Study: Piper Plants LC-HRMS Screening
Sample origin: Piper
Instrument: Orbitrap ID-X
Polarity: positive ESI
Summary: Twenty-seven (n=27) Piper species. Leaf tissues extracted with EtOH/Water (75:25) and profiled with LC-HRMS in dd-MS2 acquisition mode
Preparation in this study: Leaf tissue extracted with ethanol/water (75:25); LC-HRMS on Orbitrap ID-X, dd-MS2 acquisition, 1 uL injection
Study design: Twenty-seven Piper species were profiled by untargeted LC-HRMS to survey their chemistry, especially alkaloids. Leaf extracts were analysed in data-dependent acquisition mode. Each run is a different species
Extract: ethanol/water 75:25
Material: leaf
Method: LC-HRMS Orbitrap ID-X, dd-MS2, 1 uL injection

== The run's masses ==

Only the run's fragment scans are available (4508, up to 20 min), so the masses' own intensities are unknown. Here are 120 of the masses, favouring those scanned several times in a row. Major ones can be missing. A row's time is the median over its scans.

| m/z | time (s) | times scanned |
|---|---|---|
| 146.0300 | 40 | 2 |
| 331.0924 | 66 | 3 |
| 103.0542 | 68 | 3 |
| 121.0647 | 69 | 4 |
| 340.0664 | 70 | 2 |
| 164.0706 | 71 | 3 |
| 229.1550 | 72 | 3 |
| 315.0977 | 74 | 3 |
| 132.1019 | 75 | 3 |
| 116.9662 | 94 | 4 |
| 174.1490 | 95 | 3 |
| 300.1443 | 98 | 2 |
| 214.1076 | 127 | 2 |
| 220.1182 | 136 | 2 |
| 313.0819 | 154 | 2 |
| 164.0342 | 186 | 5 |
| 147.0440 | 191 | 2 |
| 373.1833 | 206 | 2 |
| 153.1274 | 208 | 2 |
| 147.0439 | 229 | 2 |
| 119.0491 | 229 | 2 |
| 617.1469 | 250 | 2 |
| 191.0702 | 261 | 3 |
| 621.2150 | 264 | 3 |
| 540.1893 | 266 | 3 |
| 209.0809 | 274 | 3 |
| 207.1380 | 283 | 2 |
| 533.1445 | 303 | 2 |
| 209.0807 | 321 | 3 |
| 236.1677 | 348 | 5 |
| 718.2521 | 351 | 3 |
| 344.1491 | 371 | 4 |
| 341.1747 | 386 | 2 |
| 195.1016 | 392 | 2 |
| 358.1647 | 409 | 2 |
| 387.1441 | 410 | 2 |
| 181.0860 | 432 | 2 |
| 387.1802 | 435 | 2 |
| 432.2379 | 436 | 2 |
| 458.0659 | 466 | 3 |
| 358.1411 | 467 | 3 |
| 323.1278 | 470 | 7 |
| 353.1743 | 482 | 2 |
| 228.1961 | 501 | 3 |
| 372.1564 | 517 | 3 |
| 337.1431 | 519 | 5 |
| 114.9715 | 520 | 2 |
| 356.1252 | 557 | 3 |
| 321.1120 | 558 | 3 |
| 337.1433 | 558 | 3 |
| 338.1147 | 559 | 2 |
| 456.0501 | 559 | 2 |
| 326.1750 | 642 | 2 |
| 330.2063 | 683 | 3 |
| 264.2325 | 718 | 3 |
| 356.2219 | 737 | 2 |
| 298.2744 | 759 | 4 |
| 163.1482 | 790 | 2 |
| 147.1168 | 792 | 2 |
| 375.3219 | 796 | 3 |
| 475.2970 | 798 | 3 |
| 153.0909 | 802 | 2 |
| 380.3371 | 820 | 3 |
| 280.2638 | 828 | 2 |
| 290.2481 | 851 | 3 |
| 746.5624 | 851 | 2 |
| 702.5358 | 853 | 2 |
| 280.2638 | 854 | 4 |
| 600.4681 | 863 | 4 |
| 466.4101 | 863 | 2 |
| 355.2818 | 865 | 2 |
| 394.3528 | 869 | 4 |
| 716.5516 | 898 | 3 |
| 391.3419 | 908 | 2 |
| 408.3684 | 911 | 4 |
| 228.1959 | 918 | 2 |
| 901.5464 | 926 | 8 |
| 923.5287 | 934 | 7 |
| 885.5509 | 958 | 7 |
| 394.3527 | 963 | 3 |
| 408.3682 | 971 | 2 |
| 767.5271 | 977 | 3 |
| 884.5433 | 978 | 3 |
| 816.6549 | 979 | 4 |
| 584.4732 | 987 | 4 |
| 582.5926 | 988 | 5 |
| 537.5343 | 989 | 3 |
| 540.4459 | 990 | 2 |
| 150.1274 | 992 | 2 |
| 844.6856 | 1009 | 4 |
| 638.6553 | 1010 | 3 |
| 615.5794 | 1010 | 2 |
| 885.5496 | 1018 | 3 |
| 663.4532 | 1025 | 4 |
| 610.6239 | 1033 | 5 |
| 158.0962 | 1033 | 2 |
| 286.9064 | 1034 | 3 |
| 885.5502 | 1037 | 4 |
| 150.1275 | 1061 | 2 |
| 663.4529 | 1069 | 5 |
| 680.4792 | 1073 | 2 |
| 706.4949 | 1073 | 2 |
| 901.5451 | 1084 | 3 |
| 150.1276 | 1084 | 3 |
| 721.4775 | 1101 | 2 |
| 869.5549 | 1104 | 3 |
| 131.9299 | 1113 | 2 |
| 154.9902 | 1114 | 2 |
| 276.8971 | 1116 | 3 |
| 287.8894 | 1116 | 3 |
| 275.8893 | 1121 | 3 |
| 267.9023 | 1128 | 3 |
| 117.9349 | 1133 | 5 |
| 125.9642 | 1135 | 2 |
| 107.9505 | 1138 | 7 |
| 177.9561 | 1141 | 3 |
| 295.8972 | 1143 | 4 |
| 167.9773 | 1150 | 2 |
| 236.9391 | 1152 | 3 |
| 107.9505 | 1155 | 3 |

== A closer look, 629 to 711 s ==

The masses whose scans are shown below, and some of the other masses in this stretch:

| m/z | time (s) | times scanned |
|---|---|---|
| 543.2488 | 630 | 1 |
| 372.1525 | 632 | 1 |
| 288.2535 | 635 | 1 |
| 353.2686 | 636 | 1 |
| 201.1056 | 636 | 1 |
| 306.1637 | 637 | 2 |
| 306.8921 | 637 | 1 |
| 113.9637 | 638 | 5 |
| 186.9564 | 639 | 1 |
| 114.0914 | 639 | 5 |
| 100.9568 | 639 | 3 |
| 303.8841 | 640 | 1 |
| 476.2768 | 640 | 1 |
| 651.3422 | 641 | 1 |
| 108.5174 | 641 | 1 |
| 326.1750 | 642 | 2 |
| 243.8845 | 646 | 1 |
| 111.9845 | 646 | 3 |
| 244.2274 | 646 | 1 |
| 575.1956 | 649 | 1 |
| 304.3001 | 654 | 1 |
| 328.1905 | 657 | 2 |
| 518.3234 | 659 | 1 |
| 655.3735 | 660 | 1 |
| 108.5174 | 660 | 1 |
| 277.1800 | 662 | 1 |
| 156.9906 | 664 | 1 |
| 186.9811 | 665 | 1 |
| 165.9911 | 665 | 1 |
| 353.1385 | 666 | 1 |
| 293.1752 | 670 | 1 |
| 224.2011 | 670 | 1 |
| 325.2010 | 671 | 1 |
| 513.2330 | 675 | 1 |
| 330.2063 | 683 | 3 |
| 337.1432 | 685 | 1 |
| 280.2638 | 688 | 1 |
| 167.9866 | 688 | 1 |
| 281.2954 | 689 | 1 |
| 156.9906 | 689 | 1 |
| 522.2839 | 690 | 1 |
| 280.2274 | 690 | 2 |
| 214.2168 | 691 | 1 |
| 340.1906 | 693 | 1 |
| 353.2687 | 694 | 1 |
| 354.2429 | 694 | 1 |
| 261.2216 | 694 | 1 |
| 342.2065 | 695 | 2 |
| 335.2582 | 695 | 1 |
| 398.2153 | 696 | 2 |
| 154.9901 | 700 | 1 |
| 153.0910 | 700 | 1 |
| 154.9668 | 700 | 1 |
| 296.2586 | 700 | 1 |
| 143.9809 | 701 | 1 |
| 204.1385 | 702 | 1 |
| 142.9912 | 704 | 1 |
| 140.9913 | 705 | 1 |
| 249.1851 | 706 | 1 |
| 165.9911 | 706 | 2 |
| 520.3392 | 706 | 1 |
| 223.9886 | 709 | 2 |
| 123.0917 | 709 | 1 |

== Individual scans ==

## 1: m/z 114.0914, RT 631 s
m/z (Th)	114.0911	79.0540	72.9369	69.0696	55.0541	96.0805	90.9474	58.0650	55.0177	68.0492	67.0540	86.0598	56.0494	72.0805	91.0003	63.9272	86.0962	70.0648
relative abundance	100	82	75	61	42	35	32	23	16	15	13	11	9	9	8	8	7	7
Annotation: C6H12NO+; most likely C6H11NO as [M+H]+. No structure assigned.
Assigned peaks:
  114.0911 C6H12NO+ precursor
  96.0805 C6H10N+ (H2O lost)
  86.0962 C5H12N+ (CO lost)
  86.0598 C4H8NO+ (C2H4 lost)
  79.0540 C6H7+ (H2O + NH3 lost)
  72.0805 C4H10N+ (C2H2O lost)
  70.0648 C4H8N+ (C2H4O lost)
  69.0696 C5H9+ (CH3NO lost)
  68.0492 C4H6N+ (C2H6O lost)
  67.0540 C5H7+ (CH5NO lost)
  58.0650 C3H8N+ (C3H4O lost)
  56.0494 C3H6N+ (C3H6O lost)
  55.0541 C4H7+ (C2H5NO lost)
  55.0177 C3H3O+ (C3H9N lost)
Candidates, with the chance of each:
  Caprolactam, OC1=NCCCCC1 as [M+H]+ (12%)
  Aminocaproic acid, NCCCCCC(=O)O as [M+H-H2O]+ (4%)
  Leucine, CC(C)CC(N)C(=O)O as [M+H-H2O]+ (4%)
  3-iminohexan-2-one, CCCC(=N)C(C)=O as [M+H]+ (3%)
  none of these (77%)

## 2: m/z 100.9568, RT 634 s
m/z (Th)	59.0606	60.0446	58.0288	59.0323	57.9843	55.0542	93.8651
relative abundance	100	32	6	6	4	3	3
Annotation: Unknown.

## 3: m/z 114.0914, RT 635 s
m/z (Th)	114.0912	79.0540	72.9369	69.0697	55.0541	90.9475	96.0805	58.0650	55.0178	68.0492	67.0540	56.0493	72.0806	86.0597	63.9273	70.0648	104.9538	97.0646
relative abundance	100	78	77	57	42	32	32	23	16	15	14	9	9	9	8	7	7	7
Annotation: C6H12NO+; most likely C6H11NO as [M+H]+. No structure assigned.
Assigned peaks:
  114.0912 C6H12NO+ precursor
  97.0646 C6H9O+ (NH3 lost)
  96.0805 C6H10N+ (H2O lost)
  86.0597 C4H8NO+ (C2H4 lost)
  79.0540 C6H7+ (H2O + NH3 lost)
  72.0806 C4H10N+ (C2H2O lost)
  70.0648 C4H8N+ (C2H4O lost)
  69.0697 C5H9+ (CH3NO lost)
  68.0492 C4H6N+ (C2H6O lost)
  67.0540 C5H7+ (CH5NO lost)
  58.0650 C3H8N+ (C3H4O lost)
  56.0493 C3H6N+ (C3H6O lost)
  55.0541 C4H7+ (C2H5NO lost)
  55.0178 C3H3O+ (C3H9N lost)
Candidates, with the chance of each:
  Caprolactam, OC1=NCCCCC1 as [M+H]+ (12%)
  Aminocaproic acid, NCCCCCC(=O)O as [M+H-H2O]+ (4%)
  Leucine, CC(C)CC(N)C(=O)O as [M+H-H2O]+ (4%)
  3-iminohexan-2-one, CCCC(=N)C(C)=O as [M+H]+ (3%)
  none of these (77%)

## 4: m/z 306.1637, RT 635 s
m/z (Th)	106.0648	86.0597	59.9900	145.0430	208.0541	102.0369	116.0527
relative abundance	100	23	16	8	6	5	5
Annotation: [M+H]+ of C16H23N3OS. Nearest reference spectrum buprofezin, CC(C)N1C(=O)N(c2ccccc2)CSC1=NC(C)(C)C; the fit is partial, so an isomer is as likely.
Assigned peaks:
  208.0541 C9H10N3OS+ (C7H14 lost)
  145.0430 C5H9N2OS+ (C11H15N lost)
  116.0527 C5H10NS+ (C11H14N2O lost)
  106.0648 C7H8N+
  86.0597 C4H8NO+

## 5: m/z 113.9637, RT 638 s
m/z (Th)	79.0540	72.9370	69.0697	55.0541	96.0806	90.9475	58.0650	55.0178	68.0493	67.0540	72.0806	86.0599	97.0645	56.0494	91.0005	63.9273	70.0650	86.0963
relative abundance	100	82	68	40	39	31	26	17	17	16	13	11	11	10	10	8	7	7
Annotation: Not annotated.

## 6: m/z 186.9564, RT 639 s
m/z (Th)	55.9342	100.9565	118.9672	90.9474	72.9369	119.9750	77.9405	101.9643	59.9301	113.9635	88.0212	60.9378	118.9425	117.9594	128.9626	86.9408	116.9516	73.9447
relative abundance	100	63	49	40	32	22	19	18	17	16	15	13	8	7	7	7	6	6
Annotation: Reads as inorganic or metal-containing ion.

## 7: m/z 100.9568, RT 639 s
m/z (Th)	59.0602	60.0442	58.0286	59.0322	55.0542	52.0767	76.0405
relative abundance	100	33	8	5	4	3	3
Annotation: Unknown.

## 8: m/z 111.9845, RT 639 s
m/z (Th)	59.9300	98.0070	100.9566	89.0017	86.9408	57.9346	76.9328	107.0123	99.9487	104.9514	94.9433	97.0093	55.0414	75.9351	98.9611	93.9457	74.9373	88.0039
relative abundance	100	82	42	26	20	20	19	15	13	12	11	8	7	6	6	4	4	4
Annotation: Reads as inorganic or metal-containing ion.

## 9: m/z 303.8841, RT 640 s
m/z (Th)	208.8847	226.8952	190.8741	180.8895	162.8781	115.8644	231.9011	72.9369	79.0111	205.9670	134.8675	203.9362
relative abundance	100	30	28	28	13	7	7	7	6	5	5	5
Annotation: Reads as inorganic or metal-containing ion.

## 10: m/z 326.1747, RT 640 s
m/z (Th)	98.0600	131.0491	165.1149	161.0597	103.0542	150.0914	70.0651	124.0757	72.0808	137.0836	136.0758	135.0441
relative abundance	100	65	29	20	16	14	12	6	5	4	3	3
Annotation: Ion formula C20H24NO3+; adduct and structure open.
Assigned peaks:
  165.1149 C10H15NO+•
  161.0597 C10H9O2+ (C10H15NO lost)
  150.0914 C9H12NO+ (C11H12O2 lost)
  131.0491 C9H7O+ (C11H17NO2 lost)
  124.0757 C7H10NO+
  103.0542 C8H7+
  98.0600 C5H8NO+
  72.0808 C4H10N+
  70.0651 C4H8N+

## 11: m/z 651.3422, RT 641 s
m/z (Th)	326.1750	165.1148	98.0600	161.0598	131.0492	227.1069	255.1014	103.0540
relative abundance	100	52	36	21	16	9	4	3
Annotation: Ion formula C40H47N2O6+; adduct and structure open.
Assigned peaks:
  326.1750 C20H24NO3+
  255.1014 C16H15O3+
  227.1069 C15H15O2+
  165.1148 C10H15NO+•
  161.0598 C10H9O2+
  131.0492 C9H7O+
  98.0600 C5H8NO+

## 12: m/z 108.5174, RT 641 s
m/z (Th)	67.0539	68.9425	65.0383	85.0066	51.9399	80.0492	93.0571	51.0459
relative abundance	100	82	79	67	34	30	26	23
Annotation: Reads as inorganic or metal-containing ion. This scan alone may not settle the call.

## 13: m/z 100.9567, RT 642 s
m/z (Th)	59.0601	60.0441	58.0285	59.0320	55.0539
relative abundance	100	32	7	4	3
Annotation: Unassigned.

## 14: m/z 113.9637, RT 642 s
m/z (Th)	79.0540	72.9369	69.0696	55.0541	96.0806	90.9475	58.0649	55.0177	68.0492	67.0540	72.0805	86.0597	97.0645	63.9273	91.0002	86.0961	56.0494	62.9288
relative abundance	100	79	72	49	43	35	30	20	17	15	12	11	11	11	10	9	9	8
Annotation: Unknown.

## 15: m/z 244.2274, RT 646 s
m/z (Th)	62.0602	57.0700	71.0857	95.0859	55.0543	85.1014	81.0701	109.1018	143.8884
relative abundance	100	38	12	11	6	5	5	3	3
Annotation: N-lauroylethanolamine, C14H29NO2, [M+H]+, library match (level 2). SMILES CCCCCCCCCCCC(=O)NCCO Lipid shorthand: NAE 12:0. Branching and double-bond position are not determined by this spectrum.
Assigned peaks:
  109.1018 C8H13+
  95.0859 C7H11+
  81.0701 C6H9+
  71.0857 C5H11+ (C9H19NO2 lost)
  62.0602 C2H8NO+ (C12H22O lost)
  57.0700 C4H9+ (C10H21NO2 lost)
  55.0543 C4H7+ (C10H23NO2 lost)

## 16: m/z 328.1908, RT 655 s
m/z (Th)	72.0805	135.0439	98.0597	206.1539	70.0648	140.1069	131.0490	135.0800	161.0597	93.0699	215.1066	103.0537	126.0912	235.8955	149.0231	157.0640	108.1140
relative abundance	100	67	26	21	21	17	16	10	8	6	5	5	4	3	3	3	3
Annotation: Ion formula C20H26NO3+; adduct and structure open.
Assigned peaks:
  215.1066 C14H15O2+ (C6H11NO lost)
  206.1539 C13H20NO+ (C7H6O2 lost)
  161.0597 C10H9O2+ (C10H17NO lost)
  140.1069 C8H14NO+ (C12H12O2 lost)
  135.0800 C9H11O+ (C11H15NO2 lost)
  135.0439 C8H7O2+ (C12H19NO lost)
  131.0490 C9H7O+ (C11H19NO2 lost)
  126.0912 C7H12NO+
  103.0537 C8H7+
  98.0597 C5H8NO+
  93.0699 C7H9+
  72.0805 C4H10N+
  70.0648 C4H8N+

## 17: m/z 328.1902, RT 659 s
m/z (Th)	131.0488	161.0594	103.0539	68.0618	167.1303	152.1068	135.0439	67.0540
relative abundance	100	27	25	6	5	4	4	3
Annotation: Ion formula C20H26NO3+; adduct and structure open. Likely class: Benzodioxoles.
Assigned peaks:
  161.0594 C10H9O2+ (C10H17NO lost)
  131.0488 C9H7O+ (C11H19NO2 lost)
  103.0539 C8H7+

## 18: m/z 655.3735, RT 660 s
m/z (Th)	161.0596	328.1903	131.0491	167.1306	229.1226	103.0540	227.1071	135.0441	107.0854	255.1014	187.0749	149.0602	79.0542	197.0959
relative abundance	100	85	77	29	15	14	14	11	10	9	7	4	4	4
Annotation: Ion formula C40H51N2O6+; adduct and structure open.
Assigned peaks:
  328.1903 C20H26NO3+
  255.1014 C16H15O3+
  229.1226 C15H17O2+
  227.1071 C15H15O2+
  187.0749 C12H11O2+
  161.0596 C10H9O2+
  149.0602 C9H9O2+
  135.0441 C8H7O2+
  131.0491 C9H7O+
  107.0854 C8H11+
  103.0540 C8H7+

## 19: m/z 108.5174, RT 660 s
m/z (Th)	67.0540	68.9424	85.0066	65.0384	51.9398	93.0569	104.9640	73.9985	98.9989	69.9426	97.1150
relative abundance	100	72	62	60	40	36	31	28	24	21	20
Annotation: No annotation.

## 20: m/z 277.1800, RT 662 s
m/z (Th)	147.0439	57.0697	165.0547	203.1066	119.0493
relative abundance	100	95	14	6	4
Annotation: Ion formula C17H25O3+; adduct and structure open.
Assigned peaks:
  203.1066 C13H15O2+ (C4H10O lost)
  165.0547 C9H9O3+ (C8H16 lost)
  147.0439 C9H7O2+ (C8H18O lost)
  57.0697 C4H9+

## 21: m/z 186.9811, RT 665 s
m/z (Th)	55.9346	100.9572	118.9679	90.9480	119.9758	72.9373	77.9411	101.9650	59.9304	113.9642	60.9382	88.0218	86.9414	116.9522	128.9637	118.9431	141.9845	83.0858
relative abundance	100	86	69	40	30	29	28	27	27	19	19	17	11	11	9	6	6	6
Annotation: Reads as inorganic or metal-containing ion.

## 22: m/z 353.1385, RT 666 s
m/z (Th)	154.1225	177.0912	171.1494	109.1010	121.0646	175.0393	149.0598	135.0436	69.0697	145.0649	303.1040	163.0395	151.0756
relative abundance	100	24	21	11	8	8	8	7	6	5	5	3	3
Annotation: Ion formula probably C21H21O5+. Another ion of the same compound would help confirm this. Much of the strong signal is not assigned to this ion.

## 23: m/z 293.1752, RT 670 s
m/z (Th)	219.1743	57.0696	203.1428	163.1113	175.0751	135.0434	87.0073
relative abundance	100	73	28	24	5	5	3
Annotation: C17H25O4+; most likely C17H24O4 as [M+H]+. No structure assigned.
Assigned peaks:
  219.1743 C15H23O+ (C2H2O3 lost)
  203.1428 C14H19O+ (C3H6O3 lost)
  175.0751 C11H11O2+ (C6H14O2 lost)
  163.1113 C11H15O+ (C6H10O3 lost)
  135.0434 C8H7O2+ (C9H18O2 lost)
  57.0696 C4H9+
Candidates for C17H24O4 [M+H]+, with the chance of each:
  3-(3,5-ditert-butyl-4-hydroxyphenyl)-2-oxopropanoic acid, CC(C)(C)c1cc(CC(=O)C(=O)O)cc(C(C)(C)C)c1O (48%)
  none of these (52%)

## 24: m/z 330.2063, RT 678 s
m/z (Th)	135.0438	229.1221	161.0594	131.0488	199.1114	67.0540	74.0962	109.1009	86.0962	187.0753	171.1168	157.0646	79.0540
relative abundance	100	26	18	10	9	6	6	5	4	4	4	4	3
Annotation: Ion formula C20H28NO3+; adduct and structure open.
Assigned peaks:
  229.1221 C15H17O2+ (C5H11NO lost)
  199.1114 C14H15O+ (C6H13NO2 lost)
  187.0753 C12H11O2+ (C8H17NO lost)
  171.1168 C13H15+ (C7H13NO3 lost)
  161.0594 C10H9O2+ (C10H19NO lost)
  135.0438 C8H7O2+ (C12H21NO lost)
  131.0488 C9H7O+ (C11H21NO2 lost)
  109.1009 C8H13+
  86.0962 C5H12N+
  74.0962 C4H12N+
  67.0540 C5H7+

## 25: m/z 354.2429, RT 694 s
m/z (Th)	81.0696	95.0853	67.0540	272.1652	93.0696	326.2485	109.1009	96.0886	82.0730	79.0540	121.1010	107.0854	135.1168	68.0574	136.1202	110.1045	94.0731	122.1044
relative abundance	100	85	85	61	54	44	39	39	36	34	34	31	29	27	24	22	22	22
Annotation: Ion formula probably C23H32NO2+.
Assigned peaks:
  326.2485 C22H32NO+ (CO lost)
  135.1168 C10H15+
  121.1010 C9H13+
  109.1009 C8H13+
  107.0854 C8H11+
  95.0853 C7H11+
  93.0696 C7H9+
  81.0696 C6H9+
  79.0540 C6H7+
  67.0540 C5H7+

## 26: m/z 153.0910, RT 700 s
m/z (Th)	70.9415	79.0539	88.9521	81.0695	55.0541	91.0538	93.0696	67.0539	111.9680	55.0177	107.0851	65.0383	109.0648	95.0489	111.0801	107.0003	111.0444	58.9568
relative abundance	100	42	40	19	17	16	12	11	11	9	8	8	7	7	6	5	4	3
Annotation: Ion formula C9H13O2+; adduct and structure open. Much of the strong signal is not assigned to this ion.

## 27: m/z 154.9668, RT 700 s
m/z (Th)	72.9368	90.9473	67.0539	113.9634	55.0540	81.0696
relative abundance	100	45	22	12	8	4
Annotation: Reads as inorganic or metal-containing ion.

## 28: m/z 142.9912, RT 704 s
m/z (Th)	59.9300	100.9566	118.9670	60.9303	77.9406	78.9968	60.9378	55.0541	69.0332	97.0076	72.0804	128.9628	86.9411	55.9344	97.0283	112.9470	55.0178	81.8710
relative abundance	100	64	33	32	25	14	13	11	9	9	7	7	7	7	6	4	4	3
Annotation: Reads as inorganic or metal-containing ion.

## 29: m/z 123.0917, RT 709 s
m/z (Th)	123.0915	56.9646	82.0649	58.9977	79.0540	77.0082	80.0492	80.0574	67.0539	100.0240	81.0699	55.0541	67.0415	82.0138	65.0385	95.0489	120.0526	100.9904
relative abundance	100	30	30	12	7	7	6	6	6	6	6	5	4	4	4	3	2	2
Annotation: Fragments with one fitting formula: 82.0649 C5H8N+, 81.0699 C6H9+, 80.0492 C5H6N+, 79.0540 C6H7+, 67.0539 C5H7+, 65.0385 C5H5+, 55.0541 C4H7+.

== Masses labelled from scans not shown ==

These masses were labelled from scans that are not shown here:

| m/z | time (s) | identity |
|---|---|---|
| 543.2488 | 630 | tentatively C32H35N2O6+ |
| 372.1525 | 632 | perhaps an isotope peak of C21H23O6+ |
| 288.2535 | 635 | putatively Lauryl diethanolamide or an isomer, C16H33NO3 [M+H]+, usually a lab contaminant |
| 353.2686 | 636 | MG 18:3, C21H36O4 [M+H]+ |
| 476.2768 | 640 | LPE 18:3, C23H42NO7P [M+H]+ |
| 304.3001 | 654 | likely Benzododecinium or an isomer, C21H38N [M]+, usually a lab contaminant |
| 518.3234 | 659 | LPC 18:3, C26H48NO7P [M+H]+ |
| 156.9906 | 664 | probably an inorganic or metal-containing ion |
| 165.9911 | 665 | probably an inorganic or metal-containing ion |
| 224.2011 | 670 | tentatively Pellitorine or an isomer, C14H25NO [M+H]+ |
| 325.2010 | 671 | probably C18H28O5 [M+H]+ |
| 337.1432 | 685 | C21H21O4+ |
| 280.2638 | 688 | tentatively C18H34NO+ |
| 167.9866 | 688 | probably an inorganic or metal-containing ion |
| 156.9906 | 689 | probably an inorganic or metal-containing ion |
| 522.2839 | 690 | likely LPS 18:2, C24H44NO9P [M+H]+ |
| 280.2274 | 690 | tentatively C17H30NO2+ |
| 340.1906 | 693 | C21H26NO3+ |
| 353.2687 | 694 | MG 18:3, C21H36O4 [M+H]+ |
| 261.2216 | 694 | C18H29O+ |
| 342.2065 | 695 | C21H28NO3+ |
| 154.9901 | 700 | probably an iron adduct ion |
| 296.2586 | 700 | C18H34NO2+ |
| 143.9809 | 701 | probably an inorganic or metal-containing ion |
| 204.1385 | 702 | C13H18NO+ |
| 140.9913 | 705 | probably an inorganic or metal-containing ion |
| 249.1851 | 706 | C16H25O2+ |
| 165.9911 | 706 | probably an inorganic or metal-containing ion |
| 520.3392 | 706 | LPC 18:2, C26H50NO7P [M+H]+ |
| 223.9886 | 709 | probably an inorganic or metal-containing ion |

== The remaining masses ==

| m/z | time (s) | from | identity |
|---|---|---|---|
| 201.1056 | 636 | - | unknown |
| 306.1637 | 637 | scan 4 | tentatively buprofezin or an isomer, C16H23N3OS [M+H]+ |
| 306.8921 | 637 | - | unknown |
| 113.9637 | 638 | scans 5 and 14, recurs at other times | unknown (perhaps background, or a peak's tail) |
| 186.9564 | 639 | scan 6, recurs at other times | probably an inorganic or metal-containing ion (perhaps background, or a peak's tail) |
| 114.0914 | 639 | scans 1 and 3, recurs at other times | probably C6H11NO [M+H]+ (perhaps background, or a peak's tail) |
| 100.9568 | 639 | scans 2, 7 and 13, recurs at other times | unknown (perhaps background, or a peak's tail) |
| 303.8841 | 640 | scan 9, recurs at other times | probably an inorganic or metal-containing ion (perhaps background, or a peak's tail) |
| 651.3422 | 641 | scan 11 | C40H47N2O6+ |
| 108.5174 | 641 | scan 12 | probably an inorganic or metal-containing ion |
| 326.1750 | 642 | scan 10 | C20H24NO3+ |
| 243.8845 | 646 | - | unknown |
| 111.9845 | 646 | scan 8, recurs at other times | probably an inorganic or metal-containing ion (perhaps background, or a peak's tail) |
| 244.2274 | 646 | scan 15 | putatively N-lauroylethanolamine or an isomer, C14H29NO2 [M+H]+ |
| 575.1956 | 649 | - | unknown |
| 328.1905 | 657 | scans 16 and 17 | C20H26NO3+ |
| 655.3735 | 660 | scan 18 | C40H51N2O6+ |
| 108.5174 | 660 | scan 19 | unknown |
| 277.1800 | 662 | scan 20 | C17H25O3+ |
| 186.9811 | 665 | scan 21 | probably an inorganic or metal-containing ion |
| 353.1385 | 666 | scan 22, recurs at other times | tentatively C21H21O5+ (the spectrum may be mixed) (perhaps background, or a peak's tail) |
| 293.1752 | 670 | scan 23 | probably C17H24O4 [M+H]+ |
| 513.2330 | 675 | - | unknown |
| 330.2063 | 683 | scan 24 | C20H28NO3+ |
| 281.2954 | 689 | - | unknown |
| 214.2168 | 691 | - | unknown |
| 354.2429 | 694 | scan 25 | tentatively C23H32NO2+ |
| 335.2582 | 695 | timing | probably [M+H-H2O]+ of the molecule that gives 353.2687 (MG 18:3) |
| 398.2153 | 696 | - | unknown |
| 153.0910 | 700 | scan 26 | probably C9H13O2+ (the spectrum may be mixed) |
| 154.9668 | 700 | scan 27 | probably an inorganic or metal-containing ion |
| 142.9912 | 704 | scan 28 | probably an inorganic or metal-containing ion |
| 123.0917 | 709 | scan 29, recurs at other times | unknown (perhaps background, or a peak's tail) |

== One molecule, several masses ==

- At 694 s, 2 masses probably come from one molecule, MG 18:3 (C21H36O4): 353.2687 [M+H]+ and 335.2582 [M+H-H2O]+.